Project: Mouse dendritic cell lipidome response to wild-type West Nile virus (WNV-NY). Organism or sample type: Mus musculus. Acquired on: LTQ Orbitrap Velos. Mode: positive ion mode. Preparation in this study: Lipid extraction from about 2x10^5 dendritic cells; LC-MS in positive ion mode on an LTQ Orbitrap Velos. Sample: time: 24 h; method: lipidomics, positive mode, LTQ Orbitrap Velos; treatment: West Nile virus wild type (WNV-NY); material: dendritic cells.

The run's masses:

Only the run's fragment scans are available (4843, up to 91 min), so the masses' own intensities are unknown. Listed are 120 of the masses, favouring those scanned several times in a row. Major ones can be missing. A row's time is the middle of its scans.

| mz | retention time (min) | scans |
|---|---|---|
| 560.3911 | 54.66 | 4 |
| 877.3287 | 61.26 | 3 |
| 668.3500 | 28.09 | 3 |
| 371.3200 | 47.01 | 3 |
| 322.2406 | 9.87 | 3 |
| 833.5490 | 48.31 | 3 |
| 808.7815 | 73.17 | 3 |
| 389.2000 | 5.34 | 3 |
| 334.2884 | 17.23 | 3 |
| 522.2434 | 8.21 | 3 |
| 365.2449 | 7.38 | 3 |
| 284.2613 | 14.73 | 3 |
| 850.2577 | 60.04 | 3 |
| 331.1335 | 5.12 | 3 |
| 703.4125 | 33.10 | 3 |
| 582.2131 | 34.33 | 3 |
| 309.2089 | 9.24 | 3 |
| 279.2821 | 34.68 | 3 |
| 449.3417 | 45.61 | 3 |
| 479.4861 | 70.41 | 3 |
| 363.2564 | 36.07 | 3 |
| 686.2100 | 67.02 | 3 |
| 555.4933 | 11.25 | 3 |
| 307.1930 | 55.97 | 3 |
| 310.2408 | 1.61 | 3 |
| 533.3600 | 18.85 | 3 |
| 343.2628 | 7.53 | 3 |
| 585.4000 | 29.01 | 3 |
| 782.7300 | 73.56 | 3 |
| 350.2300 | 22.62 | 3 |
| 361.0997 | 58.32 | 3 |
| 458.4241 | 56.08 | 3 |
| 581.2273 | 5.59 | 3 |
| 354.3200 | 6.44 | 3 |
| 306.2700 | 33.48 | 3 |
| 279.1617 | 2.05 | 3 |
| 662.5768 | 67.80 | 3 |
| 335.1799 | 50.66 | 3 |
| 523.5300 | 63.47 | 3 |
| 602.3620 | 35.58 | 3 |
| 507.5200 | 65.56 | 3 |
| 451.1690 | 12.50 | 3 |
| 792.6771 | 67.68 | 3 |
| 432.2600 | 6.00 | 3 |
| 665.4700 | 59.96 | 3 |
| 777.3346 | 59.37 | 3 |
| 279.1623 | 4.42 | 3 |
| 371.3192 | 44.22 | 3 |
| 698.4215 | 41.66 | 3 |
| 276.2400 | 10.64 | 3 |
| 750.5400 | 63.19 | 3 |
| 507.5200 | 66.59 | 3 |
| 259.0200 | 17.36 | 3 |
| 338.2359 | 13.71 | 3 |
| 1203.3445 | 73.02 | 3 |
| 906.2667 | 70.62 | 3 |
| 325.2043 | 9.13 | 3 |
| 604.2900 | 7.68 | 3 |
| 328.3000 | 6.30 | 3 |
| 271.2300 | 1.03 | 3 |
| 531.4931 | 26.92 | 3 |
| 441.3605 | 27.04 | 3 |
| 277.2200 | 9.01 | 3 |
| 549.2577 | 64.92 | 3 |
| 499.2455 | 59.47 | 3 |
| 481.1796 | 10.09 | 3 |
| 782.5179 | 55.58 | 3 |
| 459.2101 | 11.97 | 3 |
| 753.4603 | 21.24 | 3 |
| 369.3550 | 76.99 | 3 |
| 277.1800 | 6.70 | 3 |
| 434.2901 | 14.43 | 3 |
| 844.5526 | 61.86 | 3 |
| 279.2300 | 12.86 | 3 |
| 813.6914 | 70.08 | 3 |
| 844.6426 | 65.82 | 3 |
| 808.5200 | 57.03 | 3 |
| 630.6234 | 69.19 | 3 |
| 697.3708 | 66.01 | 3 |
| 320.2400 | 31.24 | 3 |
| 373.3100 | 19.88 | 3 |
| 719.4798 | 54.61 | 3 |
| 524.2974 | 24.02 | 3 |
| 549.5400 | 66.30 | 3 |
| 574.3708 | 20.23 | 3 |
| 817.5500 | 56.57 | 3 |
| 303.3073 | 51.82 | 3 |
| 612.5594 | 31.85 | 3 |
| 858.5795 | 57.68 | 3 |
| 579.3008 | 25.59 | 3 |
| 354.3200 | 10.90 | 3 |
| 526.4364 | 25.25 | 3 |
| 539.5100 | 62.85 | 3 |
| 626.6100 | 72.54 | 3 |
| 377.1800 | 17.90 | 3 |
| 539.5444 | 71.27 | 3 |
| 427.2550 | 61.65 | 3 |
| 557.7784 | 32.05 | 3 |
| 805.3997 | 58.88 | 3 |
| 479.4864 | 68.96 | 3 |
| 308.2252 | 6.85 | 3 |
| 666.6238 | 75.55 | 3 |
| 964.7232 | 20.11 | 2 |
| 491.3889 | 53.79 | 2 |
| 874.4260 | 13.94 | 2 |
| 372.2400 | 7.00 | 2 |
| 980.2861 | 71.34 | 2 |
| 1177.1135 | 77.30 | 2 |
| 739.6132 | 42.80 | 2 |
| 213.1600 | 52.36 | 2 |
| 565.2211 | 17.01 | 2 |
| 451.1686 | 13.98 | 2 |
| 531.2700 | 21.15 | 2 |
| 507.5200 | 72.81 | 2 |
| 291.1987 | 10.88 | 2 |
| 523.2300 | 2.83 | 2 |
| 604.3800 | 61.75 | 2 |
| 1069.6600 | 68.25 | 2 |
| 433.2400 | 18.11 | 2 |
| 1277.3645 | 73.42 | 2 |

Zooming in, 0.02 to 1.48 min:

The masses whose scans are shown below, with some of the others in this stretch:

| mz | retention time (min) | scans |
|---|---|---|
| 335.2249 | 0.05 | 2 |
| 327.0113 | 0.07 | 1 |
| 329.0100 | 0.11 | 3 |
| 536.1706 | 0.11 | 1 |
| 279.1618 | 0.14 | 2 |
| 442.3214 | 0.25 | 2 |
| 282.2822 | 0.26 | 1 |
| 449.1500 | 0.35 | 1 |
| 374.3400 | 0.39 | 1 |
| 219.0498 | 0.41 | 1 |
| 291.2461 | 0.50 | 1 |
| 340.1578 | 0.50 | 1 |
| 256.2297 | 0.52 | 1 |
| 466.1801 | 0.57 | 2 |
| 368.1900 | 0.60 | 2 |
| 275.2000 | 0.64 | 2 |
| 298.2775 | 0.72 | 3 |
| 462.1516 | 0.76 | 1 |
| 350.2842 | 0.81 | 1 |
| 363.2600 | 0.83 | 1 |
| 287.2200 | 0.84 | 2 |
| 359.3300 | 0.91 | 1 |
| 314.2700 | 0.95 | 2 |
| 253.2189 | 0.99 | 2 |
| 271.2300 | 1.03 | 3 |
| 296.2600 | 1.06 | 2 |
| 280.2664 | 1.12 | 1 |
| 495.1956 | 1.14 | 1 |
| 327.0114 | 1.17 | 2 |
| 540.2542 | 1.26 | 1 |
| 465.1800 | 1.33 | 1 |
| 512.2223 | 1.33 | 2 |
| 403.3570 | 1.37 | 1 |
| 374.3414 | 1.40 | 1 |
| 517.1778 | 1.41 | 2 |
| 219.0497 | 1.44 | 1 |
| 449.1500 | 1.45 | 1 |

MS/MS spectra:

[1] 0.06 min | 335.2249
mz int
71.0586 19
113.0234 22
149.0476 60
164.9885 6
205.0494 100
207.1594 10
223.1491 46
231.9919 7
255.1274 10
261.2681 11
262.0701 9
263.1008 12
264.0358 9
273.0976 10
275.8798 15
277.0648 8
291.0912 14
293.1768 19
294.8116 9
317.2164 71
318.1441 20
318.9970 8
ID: Best ion formula, uncertain: C20H31O4+. Much of the strong signal is not assigned to this ion.

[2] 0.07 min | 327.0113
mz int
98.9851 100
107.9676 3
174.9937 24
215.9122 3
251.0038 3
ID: Best ion formula, uncertain: C9H19Cl3O4P+.

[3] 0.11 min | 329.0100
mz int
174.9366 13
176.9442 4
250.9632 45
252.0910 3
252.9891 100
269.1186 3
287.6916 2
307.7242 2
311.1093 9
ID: Likely inorganic or metal-containing ion. A better scan would help confirm this.

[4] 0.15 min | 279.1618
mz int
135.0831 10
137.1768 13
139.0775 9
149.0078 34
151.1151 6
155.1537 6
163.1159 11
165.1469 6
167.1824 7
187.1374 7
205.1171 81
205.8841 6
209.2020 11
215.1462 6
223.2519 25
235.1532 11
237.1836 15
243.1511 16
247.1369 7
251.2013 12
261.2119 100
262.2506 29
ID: The ion is C16H23O4+. A better scan would help confirm this. Much of the strong signal is not assigned to this ion.

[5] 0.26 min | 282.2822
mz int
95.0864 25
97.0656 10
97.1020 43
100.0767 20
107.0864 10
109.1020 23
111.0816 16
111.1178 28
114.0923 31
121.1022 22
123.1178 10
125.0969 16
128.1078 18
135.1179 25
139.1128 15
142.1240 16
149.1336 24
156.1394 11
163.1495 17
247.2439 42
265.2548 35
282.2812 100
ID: A weak lead: FA 18:1 amide, C18H35NO, [M+H]+.
Peak assignments:
  m/z 95.0864 C7H11+
  m/z 97.0656 C6H9O+
  m/z 97.1020 C7H13+
  m/z 100.0767 C5H10NO+
  m/z 107.0864 C8H11+
  m/z 109.1020 C8H13+
  m/z 111.0816 C7H11O+
  m/z 111.1178 C8H15+
  m/z 114.0923 C6H12NO+
  m/z 121.1022 C9H13+
  m/z 123.1178 C9H15+
  m/z 125.0969 C8H13O+
  m/z 128.1078 C7H14NO+
  m/z 135.1179 C10H15+
  m/z 139.1128 C9H15O+
  m/z 142.1240 C8H16NO+
  m/z 149.1336 C11H17+
  m/z 156.1394 C9H18NO+
  m/z 247.2439 C18H31+
  m/z 265.2548 C18H33O+
  m/z 282.2812 precursor

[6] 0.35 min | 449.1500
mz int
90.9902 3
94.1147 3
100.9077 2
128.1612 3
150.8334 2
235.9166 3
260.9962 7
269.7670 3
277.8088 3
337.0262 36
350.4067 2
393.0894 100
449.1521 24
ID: Formula candidates: C21H26N2O7P+, score 0.14.

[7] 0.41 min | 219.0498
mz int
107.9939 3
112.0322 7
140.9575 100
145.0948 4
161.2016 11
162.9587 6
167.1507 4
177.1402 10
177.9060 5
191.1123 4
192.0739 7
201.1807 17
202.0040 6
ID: Best ion formula, uncertain: C12H11O2S+. A better scan would help confirm this. Much of the strong signal is not assigned to this ion.

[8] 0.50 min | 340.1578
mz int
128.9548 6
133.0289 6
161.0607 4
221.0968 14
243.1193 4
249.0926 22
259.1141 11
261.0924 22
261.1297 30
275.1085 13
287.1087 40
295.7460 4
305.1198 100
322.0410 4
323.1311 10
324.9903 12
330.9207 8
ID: Best ion formula, uncertain: C20H22NO4+.
Peak assignments:
  m/z 133.0289 C8H5O2+
  m/z 161.0607 C10H9O2+
  m/z 243.1193 C19H15+
  m/z 249.0926 C17H13O2+
  m/z 259.1141 C19H15O+
  m/z 261.0924 C18H13O2+
  m/z 261.1297 C19H17O+
  m/z 275.1085 C19H15O2+
  m/z 287.1087 C20H15O2+
  m/z 305.1198 C20H17O3+
  m/z 323.1311 C20H19O4+

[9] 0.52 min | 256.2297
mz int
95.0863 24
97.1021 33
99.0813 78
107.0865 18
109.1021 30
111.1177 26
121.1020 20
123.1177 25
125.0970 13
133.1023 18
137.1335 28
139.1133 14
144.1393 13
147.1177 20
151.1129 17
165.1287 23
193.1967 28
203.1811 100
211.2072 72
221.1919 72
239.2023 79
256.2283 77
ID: The ion is C15H30NO2+.
Peak assignments:
  m/z 95.0863 C7H11+
  m/z 97.1021 C7H13+
  m/z 99.0813 C6H11O+
  m/z 107.0865 C8H11+
  m/z 109.1021 C8H13+
  m/z 111.1177 C8H15+
  m/z 121.1020 C9H13+
  m/z 123.1177 C9H15+
  m/z 125.0970 C8H13O+
  m/z 133.1023 C10H13+
  m/z 137.1335 C10H17+
  m/z 139.1133 C9H15O+
  m/z 193.1967 C14H25+
  m/z 203.1811 C15H23+
  m/z 211.2072 C14H27O+
  m/z 221.1919 C15H25O+
  m/z 239.2023 C15H27O2+
  m/z 256.2283 precursor

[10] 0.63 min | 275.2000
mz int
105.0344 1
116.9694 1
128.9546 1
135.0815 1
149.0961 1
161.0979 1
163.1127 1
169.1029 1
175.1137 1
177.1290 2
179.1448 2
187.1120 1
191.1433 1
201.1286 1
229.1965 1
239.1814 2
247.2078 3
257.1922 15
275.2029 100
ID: Best ion formula, uncertain: C18H27O2+.
Peak assignments:
  m/z 135.0815 C9H11O+
  m/z 163.1127 C11H15O+
  m/z 175.1137 C12H15O+
  m/z 177.1290 C12H17O+
  m/z 179.1448 C12H19O+
  m/z 229.1965 C17H25+
  m/z 239.1814 C18H23+
  m/z 247.2078 C17H27O+
  m/z 257.1922 C18H25O+
  m/z 275.2029 precursor
Possible structures for C18H26O2 [M+H]+ (probability):
  Nandrolone, CC12CCC3C4CCC(=O)C=C4CCC3C1CCC2O (10%)
  CC12CCC3C4=CC(=O)CCC4CCC3C1CCC2O (7%)
  not listed (83%)

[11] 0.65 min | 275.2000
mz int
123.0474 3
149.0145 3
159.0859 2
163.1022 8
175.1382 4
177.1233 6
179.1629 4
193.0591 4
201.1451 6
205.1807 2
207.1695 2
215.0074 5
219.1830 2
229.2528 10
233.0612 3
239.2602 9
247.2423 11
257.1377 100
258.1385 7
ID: Best ion formula, uncertain: C16H28NaO2+. Another ion of the same compound would help confirm this. Much of the strong signal is not assigned to this ion.

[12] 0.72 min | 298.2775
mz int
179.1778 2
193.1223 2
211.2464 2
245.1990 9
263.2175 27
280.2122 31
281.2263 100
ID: The ion is C18H36NO2+. A better scan would help confirm this. Much of the strong signal is not assigned to this ion.

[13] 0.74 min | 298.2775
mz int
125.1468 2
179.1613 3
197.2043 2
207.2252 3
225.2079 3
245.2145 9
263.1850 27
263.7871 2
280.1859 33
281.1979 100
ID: The ion is C18H36NO2+. A better scan would help confirm this. Much of the strong signal is not assigned to this ion.

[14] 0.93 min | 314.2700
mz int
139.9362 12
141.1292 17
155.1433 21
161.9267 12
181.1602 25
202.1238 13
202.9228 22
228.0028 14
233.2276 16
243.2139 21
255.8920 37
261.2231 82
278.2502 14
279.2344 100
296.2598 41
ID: Losses from the precursor: H2O to 296.2598. Fragments with one fitting formula: 141.1292 C9H17O+.

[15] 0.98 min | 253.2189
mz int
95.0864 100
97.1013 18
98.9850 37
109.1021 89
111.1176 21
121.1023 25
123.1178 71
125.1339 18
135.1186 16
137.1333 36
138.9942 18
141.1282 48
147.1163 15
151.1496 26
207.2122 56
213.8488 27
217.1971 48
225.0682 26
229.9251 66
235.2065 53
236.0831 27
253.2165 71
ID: Losses from the precursor: 2 H2O to 217.1971, CH2O2 to 207.2122. Formula candidates: C16H29O2+, score 0.89. Assuming C16H29O2+: assigned product ions: 217.1971 C16H25+, 207.2122 C15H27+, 151.1496 C11H19+, 141.1282 C9H17O+, 137.1333 C10H17+, 135.1186 C10H15+, 125.1339 C9H17+, 123.1178 C9H15+, 121.1023 C9H13+, 111.1176 C8H15+, 109.1021 C8H13+, 97.1013 C7H13+, 95.0864 C7H11+.

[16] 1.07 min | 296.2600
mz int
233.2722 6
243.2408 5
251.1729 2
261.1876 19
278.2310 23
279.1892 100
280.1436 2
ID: The ion is C18H34NO2+. A better scan would help confirm this. Much of the strong signal is not assigned to this ion.

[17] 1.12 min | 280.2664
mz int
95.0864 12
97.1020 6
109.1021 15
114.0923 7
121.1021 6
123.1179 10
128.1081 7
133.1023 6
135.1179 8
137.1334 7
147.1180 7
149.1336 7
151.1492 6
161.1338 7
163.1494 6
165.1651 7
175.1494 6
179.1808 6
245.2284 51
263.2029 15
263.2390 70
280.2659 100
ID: A weak lead: FA 18:2 amide, C18H33NO, [M+H]+.
Peak assignments:
  m/z 95.0864 C7H11+
  m/z 97.1020 C7H13+
  m/z 109.1021 C8H13+
  m/z 114.0923 C6H12NO+
  m/z 121.1021 C9H13+
  m/z 123.1179 C9H15+
  m/z 128.1081 C7H14NO+
  m/z 133.1023 C10H13+
  m/z 135.1179 C10H15+
  m/z 137.1334 C10H17+
  m/z 147.1180 C11H15+
  m/z 149.1336 C11H17+
  m/z 151.1492 C11H19+
  m/z 163.1494 C12H19+
  m/z 165.1651 C12H21+
  m/z 179.1808 C13H23+
  m/z 245.2284 C18H29+
  m/z 263.2390 C18H31O+
  m/z 280.2659 precursor

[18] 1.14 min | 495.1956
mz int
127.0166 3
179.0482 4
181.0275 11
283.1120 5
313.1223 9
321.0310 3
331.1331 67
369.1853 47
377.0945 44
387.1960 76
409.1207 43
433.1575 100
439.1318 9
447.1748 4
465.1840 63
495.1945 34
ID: Losses from the precursor: CH2O to 465.1840. Formula candidates: C21H37O9P2+, score 0.81. The first would be C21H36O9P2 as [M+H]+. Assuming C21H37O9P2+: peaks explained: 465.1840 C20H35O8P2+, 439.1318 C17H29O9P2+, 433.1575 C19H31O7P2+, 409.1207 C16H27O8P2+, 387.1960 C19H32O6P+, 377.0945 C15H23O7P2+, 369.1853 C19H30O5P+, 331.1331 C15H24O6P+, 313.1223 C15H22O5P+, 283.1120 C14H20O4P+, 181.0275 C5H10O5P+.

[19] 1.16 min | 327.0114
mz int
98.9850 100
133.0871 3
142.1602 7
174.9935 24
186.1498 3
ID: Best ion formula, uncertain: C9H19Cl3O4P+. Likely class: Organic phosphoric acids and derivatives.

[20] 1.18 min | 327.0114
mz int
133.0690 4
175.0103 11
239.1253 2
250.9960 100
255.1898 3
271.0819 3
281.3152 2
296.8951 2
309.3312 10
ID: The ion is C9H19Cl3O4P+. A better scan would help confirm this. Much of the strong signal is not assigned to this ion.

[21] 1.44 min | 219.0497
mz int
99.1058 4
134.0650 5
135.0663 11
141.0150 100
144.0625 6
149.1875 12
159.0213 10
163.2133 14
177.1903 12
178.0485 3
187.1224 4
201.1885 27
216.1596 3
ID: Best ion formula, uncertain: C12H11O2S+. A better scan would help confirm this. Much of the strong signal is not assigned to this ion.

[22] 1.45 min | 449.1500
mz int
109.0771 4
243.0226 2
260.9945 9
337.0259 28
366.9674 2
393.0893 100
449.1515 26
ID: Formula candidates: C21H26N2O7P+, score 0.09.

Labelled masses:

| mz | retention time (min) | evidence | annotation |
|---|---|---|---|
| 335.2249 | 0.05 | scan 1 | tentatively C20H31O4+ (the spectrum may be mixed) |
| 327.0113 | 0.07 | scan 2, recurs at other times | tentatively C9H19Cl3O4P+ (perhaps background, or a peak's tail) |
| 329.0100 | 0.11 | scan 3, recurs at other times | probably an inorganic or metal-containing ion (perhaps background, or a peak's tail) |
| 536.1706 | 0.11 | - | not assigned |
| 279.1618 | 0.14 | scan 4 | probably C16H23O4+ (the spectrum may be mixed) |
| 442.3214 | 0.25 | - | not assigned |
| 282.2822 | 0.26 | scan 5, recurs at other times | tentatively FA 18:1 amide, C18H35NO [M+H]+, usually a lab contaminant (perhaps background, or a peak's tail) |
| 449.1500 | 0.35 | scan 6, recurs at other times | not assigned (perhaps background, or a peak's tail) |
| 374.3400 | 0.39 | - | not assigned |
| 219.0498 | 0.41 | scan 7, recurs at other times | tentatively C12H11O2S+ (the spectrum may be mixed) (perhaps background, or a peak's tail) |
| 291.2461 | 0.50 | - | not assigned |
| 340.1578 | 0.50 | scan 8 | tentatively C20H22NO4+ |
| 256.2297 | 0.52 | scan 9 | C15H30NO2+ |
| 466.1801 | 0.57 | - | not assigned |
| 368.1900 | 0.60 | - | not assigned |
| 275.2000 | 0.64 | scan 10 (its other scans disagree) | tentatively C18H27O2+ |
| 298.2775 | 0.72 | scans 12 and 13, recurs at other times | probably C18H36NO2+ (the spectrum may be mixed) (perhaps background, or a peak's tail) |
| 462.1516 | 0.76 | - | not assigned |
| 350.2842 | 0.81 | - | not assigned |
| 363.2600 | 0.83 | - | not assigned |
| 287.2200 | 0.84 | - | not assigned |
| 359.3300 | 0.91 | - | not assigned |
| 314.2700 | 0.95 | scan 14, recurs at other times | not assigned (perhaps background, or a peak's tail) |
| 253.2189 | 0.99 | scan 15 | not assigned |
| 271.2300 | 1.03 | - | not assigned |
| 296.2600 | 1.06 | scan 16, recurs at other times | probably C18H34NO2+ (the spectrum may be mixed) (perhaps background, or a peak's tail) |
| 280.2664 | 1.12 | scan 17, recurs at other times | tentatively FA 18:2 amide, C18H33NO [M+H]+ (perhaps background, or a peak's tail) |
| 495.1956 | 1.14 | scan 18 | not assigned |
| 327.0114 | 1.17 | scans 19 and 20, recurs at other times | tentatively C9H19Cl3O4P+ (perhaps background, or a peak's tail) |
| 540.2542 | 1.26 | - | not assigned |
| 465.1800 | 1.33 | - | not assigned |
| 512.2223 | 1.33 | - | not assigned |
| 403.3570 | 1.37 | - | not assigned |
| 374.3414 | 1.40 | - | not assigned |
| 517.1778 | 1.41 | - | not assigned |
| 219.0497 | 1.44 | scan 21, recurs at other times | tentatively C12H11O2S+ (the spectrum may be mixed) (perhaps background, or a peak's tail) |
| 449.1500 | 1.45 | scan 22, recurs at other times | not assigned (perhaps background, or a peak's tail) |